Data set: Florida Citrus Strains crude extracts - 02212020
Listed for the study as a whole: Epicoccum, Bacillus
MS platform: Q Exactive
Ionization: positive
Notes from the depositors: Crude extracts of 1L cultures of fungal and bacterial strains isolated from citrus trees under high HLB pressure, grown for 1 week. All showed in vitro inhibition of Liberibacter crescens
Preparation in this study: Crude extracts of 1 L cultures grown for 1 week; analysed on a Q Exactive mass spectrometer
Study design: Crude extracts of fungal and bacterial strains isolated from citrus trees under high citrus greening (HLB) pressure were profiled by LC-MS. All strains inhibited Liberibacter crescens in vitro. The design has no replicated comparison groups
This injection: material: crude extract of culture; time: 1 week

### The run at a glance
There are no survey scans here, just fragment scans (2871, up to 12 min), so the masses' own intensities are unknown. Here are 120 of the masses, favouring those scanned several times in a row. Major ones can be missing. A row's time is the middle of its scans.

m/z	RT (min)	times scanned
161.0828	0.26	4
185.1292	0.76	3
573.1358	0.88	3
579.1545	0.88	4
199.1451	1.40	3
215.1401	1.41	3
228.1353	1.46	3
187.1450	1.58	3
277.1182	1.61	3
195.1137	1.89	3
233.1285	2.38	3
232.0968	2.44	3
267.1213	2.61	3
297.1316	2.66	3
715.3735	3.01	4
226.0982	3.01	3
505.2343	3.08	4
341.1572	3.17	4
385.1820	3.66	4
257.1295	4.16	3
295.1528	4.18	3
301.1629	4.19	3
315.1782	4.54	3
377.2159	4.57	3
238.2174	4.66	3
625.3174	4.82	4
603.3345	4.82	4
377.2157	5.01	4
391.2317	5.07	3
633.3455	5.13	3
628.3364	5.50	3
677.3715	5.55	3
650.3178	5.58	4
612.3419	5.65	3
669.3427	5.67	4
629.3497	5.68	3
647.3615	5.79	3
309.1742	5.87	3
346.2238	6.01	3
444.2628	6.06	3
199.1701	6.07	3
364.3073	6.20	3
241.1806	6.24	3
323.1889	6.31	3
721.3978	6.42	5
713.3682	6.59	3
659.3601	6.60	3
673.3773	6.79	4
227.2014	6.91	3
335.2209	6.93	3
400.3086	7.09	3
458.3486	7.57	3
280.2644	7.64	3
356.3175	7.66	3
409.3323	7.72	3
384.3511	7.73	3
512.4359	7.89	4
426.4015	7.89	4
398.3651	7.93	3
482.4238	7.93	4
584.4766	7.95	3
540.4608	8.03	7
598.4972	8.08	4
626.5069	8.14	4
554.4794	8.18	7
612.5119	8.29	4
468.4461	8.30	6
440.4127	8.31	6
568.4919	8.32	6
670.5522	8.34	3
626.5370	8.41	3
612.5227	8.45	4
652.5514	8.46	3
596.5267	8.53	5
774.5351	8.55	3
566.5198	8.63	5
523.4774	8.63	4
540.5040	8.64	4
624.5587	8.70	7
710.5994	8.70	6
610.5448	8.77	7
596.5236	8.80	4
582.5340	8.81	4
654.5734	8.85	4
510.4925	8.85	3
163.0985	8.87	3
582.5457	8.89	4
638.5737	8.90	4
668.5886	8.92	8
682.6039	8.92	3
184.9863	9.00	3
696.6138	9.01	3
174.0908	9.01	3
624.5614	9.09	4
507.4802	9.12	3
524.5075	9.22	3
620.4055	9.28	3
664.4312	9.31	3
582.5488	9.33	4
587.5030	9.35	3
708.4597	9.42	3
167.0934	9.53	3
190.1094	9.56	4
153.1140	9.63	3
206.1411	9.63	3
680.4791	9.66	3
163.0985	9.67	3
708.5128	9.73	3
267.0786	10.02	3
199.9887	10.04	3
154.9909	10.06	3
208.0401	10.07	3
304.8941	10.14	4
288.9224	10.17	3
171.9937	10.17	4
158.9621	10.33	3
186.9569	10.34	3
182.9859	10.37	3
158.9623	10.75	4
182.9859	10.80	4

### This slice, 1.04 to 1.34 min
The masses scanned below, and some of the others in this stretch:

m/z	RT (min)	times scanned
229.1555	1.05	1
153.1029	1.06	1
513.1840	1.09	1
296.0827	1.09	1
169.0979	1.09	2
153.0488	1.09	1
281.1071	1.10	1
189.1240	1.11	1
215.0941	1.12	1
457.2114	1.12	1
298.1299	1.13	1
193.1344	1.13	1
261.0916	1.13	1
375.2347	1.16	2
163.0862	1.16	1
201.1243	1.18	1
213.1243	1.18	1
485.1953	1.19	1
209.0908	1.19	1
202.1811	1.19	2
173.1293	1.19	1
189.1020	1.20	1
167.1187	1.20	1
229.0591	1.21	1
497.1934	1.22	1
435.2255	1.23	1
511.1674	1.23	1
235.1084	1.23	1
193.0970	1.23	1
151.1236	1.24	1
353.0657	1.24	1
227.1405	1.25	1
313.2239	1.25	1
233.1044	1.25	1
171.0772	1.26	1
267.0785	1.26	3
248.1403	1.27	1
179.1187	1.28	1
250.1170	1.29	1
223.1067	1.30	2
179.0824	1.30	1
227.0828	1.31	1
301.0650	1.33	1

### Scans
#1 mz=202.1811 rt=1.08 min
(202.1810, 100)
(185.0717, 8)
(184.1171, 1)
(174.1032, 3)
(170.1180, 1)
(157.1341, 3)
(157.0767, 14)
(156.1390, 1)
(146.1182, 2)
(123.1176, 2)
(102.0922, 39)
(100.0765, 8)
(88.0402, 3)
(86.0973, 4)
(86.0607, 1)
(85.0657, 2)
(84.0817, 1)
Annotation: Likely formula C11H23NO2 ([M+H]+, ion C11H24NO2+). Estimated probability 0.77.
Candidates for C11H23NO2 [M+H]+, with the chance of each:
  4-Hydroxy-1-(2-hydroxyethyl)-2,2,6,6-tetramethylpiperidine, CC1(C)CC(O)CC(C)(C)N1CCO (0.42)
  other (0.58)
Annotated peaks:
  202.1810 = C11H24NO2+ (precursor)
  146.1182 = C7H16NO2+ loss of C4H8
  123.1176 = C9H15+
  102.0922 = C5H12NO+ loss of C6H12O
  100.0765 = C5H10NO+ loss of C6H14O
  88.0402 = C3H6NO2+ loss of C8H18
  86.0973 = C5H12N+ loss of C6H12O2
  85.0657 = C5H9O+ loss of C6H15NO

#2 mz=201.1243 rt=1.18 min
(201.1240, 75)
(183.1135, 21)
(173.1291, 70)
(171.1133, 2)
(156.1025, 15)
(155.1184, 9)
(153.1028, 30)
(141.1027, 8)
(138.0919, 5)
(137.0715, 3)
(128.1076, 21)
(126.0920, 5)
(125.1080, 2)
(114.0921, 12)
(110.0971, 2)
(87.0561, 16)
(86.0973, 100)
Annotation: The ion is C9H17N2O3+. Estimated probability 1.00. Class: Carboxylic acids and derivatives.
Annotated peaks:
  201.1240 = C9H17N2O3+ (precursor)
  183.1135 = C9H15N2O2+ loss of H2O
  173.1291 = C8H17N2O2+ loss of CO
  156.1025 = C8H14NO2+ loss of CH3NO
  155.1184 = C8H15N2O+ loss of CH2O2
  153.1028 = C8H13N2O+ loss of CH4O2
  141.1027 = C7H13N2O+ loss of C2H4O2
  138.0919 = C8H12NO+ loss of CH5NO2
  128.1076 = C7H14NO+ loss of C2H3NO2
  126.0920 = C7H12NO+ loss of C2H5NO2
  114.0921 = C6H12NO+ loss of C3H5NO2
  87.0561 = C3H7N2O+ loss of C6H10O2
  86.0973 = C5H12N+ loss of C4H5NO3

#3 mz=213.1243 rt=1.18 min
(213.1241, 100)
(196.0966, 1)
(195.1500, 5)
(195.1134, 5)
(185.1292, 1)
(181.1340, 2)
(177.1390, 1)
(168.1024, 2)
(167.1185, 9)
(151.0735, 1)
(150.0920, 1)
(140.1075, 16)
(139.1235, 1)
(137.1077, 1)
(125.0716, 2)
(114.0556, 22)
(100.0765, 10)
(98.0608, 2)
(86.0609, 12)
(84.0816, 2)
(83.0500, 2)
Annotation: The ion is C10H17N2O3+. Estimated probability 1.00.
Candidates for C10H16N2O3 [M+H]+, with the chance of each:
  CC(C)C1NC(=O)C2CC(O)CN2C1=O (0.18)
  CC(C)C1NC(=O)C2C(O)CCN2C1=O (0.09)
  staphyloamide B, CC(C)C1NC(=O)C2(O)CCCN2C1=O (0.05)
  CC(C)C1N=C(O)C2CCC(O)N2C1=O (in silico) (0.04)
  other (0.64)
Annotated peaks:
  213.1241 = C10H17N2O3+ (precursor)
  195.1134 = C10H15N2O2+ loss of H2O
  168.1024 = C9H14NO2+ loss of CH3NO
  167.1185 = C9H15N2O+ loss of CH2O2
  140.1075 = C8H14NO+ loss of C2H3NO2
  139.1235 = C8H15N2+ loss of C2H2O3
  125.0716 = C6H9N2O+ loss of C4H8O2
  114.0556 = C5H8NO2+ loss of C5H9NO
  100.0765 = C5H10NO+ loss of C5H7NO2
  98.0608 = C5H8NO+ loss of C5H9NO2
  86.0609 = C4H8NO+ loss of C6H9NO2
  84.0816 = C5H10N+ loss of C5H7NO3
  83.0500 = C5H7O+ loss of C5H10N2O2

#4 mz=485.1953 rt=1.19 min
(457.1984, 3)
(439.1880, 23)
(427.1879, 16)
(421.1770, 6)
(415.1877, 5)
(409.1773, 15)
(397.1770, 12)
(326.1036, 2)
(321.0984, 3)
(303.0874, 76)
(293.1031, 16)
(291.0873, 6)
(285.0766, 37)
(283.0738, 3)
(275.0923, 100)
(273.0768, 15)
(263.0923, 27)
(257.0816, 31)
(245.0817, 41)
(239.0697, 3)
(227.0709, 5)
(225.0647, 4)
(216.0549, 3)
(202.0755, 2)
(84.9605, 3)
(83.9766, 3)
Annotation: Tentative formulas, best first: C25H29N2O8+, score 0.27. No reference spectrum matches.

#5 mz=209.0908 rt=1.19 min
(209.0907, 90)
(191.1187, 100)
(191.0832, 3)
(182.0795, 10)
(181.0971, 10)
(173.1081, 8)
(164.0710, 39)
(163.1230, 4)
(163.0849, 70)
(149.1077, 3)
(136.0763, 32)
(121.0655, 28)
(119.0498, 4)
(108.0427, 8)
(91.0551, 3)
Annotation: Neutral losses: CO to 181.0971, CH2O2 to 163.0849. Small ions: 136.0763 C8H10NO+, 121.0655 C8H9O+. Formula: undetermined. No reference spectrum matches.

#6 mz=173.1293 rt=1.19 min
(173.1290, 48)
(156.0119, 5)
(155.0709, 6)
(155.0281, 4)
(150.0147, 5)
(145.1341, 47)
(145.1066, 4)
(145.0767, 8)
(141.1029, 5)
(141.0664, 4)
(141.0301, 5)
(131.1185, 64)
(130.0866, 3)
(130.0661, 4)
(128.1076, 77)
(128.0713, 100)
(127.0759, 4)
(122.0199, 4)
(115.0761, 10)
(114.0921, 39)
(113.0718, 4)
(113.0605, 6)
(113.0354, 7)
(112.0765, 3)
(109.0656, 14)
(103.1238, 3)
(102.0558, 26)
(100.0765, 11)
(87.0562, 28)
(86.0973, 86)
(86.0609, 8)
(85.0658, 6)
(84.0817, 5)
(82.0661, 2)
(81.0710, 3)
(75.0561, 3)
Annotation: The ion is C8H17N2O2+. Estimated probability 1.00. Class: Carboxylic acids and derivatives.
Annotated peaks:
  173.1290 = C8H17N2O2+ (precursor)
  145.1341 = C7H17N2O+ loss of CO
  141.1029 = C7H13N2O+ loss of CH4O
  131.1185 = C6H15N2O+ loss of C2H2O
  128.1076 = C7H14NO+ loss of CH3NO
  128.0713 = C6H10NO2+ loss of C2H7N
  115.0761 = C6H11O2+ loss of C2H6N2
  114.0921 = C6H12NO+ loss of C2H5NO
  113.0605 = C6H9O2+ loss of C2H8N2
  109.0656 = C7H9O+
  102.0558 = C4H8NO2+ loss of C4H9N
  100.0765 = C5H10NO+ loss of C3H7NO
  87.0562 = C3H7N2O+ loss of C5H10O
  86.0973 = C5H12N+ loss of C3H5NO2
  86.0609 = C4H8NO+ loss of C4H9NO
  85.0658 = C5H9O+ loss of C3H8N2O
  84.0817 = C5H10N+ loss of C3H7NO2

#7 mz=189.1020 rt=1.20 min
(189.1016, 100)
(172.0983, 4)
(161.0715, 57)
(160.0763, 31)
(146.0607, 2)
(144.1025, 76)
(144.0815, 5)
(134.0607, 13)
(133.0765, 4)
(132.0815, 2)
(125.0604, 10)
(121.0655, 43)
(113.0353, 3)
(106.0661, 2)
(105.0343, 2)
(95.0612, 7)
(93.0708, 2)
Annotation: Neutral losses: C2H4 to 161.0715. Small ions: 172.0983 C8H14NO3+, 144.1025 C7H14NO2+, 144.0815 C10H10N+, 121.0655 C8H9O+, 95.0612 C5H7N2+. Formula: undetermined. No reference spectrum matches.

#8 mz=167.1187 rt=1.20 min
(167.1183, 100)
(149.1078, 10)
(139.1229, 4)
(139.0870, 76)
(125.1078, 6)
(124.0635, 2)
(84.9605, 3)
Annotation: The ion is C9H15N2O+. Estimated probability 0.99.
Annotated peaks:
  167.1183 = C9H15N2O+ (precursor)
  149.1078 = C9H13N2+ loss of H2O
  139.1229 = C8H15N2+ loss of CO
  139.0870 = C7H11N2O+ loss of C2H4
  125.1078 = C7H13N2+ loss of C2H2O

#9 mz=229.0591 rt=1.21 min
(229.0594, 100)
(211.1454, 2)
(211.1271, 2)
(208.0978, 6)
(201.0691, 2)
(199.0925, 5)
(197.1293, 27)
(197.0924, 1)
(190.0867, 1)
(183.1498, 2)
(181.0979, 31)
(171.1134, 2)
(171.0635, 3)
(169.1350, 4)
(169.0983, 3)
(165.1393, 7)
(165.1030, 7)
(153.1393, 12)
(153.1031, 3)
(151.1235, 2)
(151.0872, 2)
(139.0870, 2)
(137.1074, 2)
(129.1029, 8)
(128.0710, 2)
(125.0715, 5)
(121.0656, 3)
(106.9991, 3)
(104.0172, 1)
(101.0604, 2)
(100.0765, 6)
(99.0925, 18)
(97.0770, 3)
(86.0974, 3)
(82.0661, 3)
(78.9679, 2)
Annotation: Small ions: 125.0715 C6H9N2O+, 121.0656 C8H9O+, 82.0661 C5H8N+. Formula: undetermined. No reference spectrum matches.

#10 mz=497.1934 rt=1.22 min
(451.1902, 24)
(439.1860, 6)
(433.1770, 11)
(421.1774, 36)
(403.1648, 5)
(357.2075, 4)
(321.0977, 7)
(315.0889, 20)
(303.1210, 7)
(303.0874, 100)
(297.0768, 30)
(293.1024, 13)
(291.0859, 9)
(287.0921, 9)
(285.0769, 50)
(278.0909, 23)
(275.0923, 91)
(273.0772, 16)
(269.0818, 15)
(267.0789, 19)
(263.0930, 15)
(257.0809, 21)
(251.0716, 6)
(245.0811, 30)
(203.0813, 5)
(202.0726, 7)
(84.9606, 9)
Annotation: Best ion formula, uncertain: C26H29N2O8+. Estimated probability 0.81.
Annotated peaks:
  451.1902 = C25H27N2O6+ loss of CH2O2
  433.1770 = C25H25N2O5+ loss of CH2O2 + H2O
  421.1774 = C24H25N2O5+ loss of C2H4O3
  321.0977 = C16H17O7+ loss of C10H12N2O
  315.0889 = C17H15O6+ loss of C9H14N2O2
  303.1210 = C12H19N2O7+ loss of C14H10O
  303.0874 = C16H15O6+ loss of C10H14N2O2
  297.0768 = C17H13O5+
  293.1024 = C15H17O6+
  287.0921 = C16H15O5+
  285.0769 = C16H13O5+
  278.0909 = C13H14N2O5+•
  275.0923 = C15H15O5+
  273.0772 = C15H13O5+
  269.0818 = C16H13O4+
  263.0930 = C14H15O5+
  251.0716 = C16H11O3+
  245.0811 = C14H13O4+
  202.0726 = C8H12NO5+

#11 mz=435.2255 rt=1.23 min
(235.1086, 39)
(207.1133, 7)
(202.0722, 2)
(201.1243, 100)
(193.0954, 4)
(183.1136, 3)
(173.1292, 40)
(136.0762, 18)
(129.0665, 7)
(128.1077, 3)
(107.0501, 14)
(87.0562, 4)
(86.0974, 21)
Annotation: Best ion formula, uncertain: C21H31N4O6+. Estimated probability 0.68.
Candidates for C21H30N4O6 [M+H]+, with the chance of each:
  C=C(NC(=O)C(NC(=O)C(N)C(C)O)C(C)C)C(=O)NC(Cc1ccccc1)C(=O)O (in silico) (0.08)
  Cyclic-(Tyr-Ala-Leu-Ser), CC(C)CC1NC(=O)C(C)NC(=O)C(Cc2ccc(O)cc2)NC(=O)C(CO)NC1=O (0.04)
  other (0.88)
Annotated peaks:
  235.1086 = C12H15N2O3+
  207.1133 = C11H15N2O2+
  201.1243 = C9H17N2O3+
  173.1292 = C8H17N2O2+
  136.0762 = C8H10NO+
  129.0665 = C5H9N2O2+
  107.0501 = C7H7O+
  87.0562 = C3H7N2O+
  86.0974 = C5H12N+

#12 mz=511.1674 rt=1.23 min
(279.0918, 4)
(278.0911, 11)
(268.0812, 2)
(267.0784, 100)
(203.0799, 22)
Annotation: Best ion formula, uncertain: C20H32N4NaO6S2+. Estimated probability 0.88. Class: Carboxylic acids and derivatives.
Annotated peaks:
  203.0799 = C9H12N2NaO2+

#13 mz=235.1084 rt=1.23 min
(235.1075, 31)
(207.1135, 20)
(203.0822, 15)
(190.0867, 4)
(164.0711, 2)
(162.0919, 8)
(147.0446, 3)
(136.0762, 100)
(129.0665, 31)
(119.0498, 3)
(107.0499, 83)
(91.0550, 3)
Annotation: The ion is C12H15N2O3+. Estimated probability 1.00. Class: Carboxylic acids and derivatives.
Annotated peaks:
  235.1075 = C12H15N2O3+ (precursor)
  207.1135 = C11H15N2O2+ loss of CO
  203.0822 = C11H11N2O2+ loss of CH4O
  162.0919 = C10H12NO+ loss of C2H3NO2
  136.0762 = C8H10NO+ loss of C4H5NO2
  129.0665 = C5H9N2O2+ loss of C7H6O
  107.0499 = C7H7O+ loss of C5H8N2O2

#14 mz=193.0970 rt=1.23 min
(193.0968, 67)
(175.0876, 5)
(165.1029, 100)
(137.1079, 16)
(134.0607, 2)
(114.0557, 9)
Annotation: The ion is C10H13N2O2+. Estimated probability 0.99.
Candidates for C10H12N2O2 [M+H]+, with the chance of each:
  O=C1C2CCCN2C(=O)C2=CCCN12 (in silico) (0.11)
  other (0.89)
Annotated peaks:
  193.0968 = C10H13N2O2+ (precursor)
  175.0876 = C10H11N2O+ loss of H2O
  165.1029 = C9H13N2O+ loss of CO
  137.1079 = C8H13N2+ loss of C2O2
  114.0557 = C5H8NO2+ loss of C5H5N

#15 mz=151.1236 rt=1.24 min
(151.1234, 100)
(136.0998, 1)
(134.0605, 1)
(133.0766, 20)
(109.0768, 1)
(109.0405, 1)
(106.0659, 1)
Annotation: Likely formula C9H14N2 ([M+H]+, ion C9H15N2+).

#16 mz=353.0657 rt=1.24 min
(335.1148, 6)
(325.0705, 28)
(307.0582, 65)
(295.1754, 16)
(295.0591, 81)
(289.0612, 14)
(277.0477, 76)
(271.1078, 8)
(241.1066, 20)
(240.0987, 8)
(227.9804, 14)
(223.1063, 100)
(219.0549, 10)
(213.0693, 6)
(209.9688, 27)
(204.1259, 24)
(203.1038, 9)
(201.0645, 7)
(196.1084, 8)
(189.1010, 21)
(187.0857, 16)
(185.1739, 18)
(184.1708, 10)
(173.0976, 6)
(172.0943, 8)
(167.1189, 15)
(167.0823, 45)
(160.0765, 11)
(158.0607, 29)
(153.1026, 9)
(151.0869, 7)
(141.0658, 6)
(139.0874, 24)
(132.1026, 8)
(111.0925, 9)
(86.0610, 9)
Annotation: Neutral losses: CO to 325.0705. Small ions: 167.1189 C9H15N2O+, 167.0823 C8H11N2O2+, 139.0874 C7H11N2O+, 132.1026 C6H14NO2+, 111.0925 C6H11N2+, 86.0610 C4H8NO+. Formula: undetermined. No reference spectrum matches.

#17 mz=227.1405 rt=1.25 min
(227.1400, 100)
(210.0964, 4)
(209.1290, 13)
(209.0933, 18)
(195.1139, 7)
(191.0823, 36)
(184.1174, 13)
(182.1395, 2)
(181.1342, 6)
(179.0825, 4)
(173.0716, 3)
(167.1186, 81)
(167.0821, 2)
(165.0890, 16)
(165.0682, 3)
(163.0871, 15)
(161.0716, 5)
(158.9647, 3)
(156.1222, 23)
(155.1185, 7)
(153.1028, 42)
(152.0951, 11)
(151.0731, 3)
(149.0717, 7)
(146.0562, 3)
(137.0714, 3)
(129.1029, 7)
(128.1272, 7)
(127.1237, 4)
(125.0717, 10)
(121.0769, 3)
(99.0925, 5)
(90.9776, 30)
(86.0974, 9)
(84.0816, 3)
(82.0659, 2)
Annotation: Best ion formula, uncertain: C11H19N2O3+. This spectrum alone may not be enough to confirm it. Estimated probability 0.69.
Candidates for C11H18N2O3 [M+H]+, with the chance of each:
  cyclo(2-Hydroxy-Pro-Leu), CC(C)CC1NC(=O)C2(O)CCCN2C1=O (0.31)
  CCC(C)C1NC(=O)C2CCC(O)N2C1=O (0.05)
  CC(C)CC1NC(=O)C2C(O)CCN2C1=O (0.03)
  other (0.61)
Annotated peaks:
  227.1400 = C11H19N2O3+ (precursor)
  209.1290 = C11H17N2O2+ loss of H2O
  195.1139 = C10H15N2O2+ loss of CH4O
  181.1342 = C10H17N2O+ loss of CH2O2
  179.0825 = C9H11N2O2+
  167.1186 = C9H15N2O+ loss of C2H4O2
  163.0871 = C9H11N2O+
  161.0716 = C9H9N2O+
  155.1185 = C8H15N2O+ loss of C3H4O2
  153.1028 = C8H13N2O+ loss of C3H6O2
  152.0951 = C8H12N2O+•
  149.0717 = C8H9N2O+
  129.1029 = C6H13N2O+ loss of C5H6O2
  127.1237 = C7H15N2+ loss of C4H4O3
  125.0717 = C6H9N2O+ loss of C5H10O2
  99.0925 = C5H11N2+ loss of C6H8O3
  86.0974 = C5H12N+ loss of C6H7NO3

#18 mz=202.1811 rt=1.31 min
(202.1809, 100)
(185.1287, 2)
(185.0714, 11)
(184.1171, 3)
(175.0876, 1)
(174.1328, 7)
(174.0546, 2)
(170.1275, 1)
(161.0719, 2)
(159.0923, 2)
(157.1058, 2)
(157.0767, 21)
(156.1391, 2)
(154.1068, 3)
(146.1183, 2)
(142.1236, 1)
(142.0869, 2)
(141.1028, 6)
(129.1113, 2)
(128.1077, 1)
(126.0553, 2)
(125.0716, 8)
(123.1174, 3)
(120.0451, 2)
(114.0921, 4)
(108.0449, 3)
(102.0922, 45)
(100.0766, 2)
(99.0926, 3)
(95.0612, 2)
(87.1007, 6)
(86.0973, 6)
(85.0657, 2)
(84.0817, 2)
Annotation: Likely formula C11H23NO2 ([M+H]+, ion C11H24NO2+).

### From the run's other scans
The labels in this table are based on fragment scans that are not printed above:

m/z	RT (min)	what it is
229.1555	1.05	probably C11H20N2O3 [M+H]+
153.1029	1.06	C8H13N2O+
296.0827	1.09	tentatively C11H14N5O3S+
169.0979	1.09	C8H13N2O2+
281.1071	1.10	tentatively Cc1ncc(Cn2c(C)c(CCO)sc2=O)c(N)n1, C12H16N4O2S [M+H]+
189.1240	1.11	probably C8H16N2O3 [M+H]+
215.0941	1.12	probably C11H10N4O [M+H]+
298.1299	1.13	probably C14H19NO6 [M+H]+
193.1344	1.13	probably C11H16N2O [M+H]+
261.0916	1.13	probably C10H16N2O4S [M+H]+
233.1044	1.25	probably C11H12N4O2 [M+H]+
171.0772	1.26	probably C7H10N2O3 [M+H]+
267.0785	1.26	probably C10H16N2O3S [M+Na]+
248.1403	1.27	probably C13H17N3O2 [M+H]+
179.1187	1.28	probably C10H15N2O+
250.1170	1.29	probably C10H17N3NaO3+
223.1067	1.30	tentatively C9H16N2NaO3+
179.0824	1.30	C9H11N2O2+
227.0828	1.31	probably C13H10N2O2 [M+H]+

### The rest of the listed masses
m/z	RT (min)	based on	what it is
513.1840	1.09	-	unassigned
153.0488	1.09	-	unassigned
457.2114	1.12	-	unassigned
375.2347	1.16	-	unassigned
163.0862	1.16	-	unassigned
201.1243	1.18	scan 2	C9H17N2O3+
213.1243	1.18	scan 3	C10H17N2O3+
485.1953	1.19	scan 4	unassigned
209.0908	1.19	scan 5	unassigned
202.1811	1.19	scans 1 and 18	probably C11H23NO2 [M+H]+
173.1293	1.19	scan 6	C8H17N2O2+
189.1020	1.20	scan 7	unassigned
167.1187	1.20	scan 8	C9H15N2O+
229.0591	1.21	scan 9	unassigned
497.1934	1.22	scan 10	tentatively C26H29N2O8+
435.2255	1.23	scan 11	tentatively C21H31N4O6+
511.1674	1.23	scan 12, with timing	probably [2M+Na]+ of the molecule that gives 267.0785 (C10H16N2O3S)
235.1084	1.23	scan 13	C12H15N2O3+
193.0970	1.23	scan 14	C10H13N2O2+
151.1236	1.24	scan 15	probably C9H14N2 [M+H]+
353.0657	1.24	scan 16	unassigned
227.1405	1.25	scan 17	tentatively C11H19N2O3+
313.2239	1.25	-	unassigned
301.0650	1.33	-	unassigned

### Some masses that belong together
- At 1.26 min, 2 masses probably come from one molecule, C10H16N2O3S: 267.0785 [M+Na]+ and 511.1674 [2M+Na]+.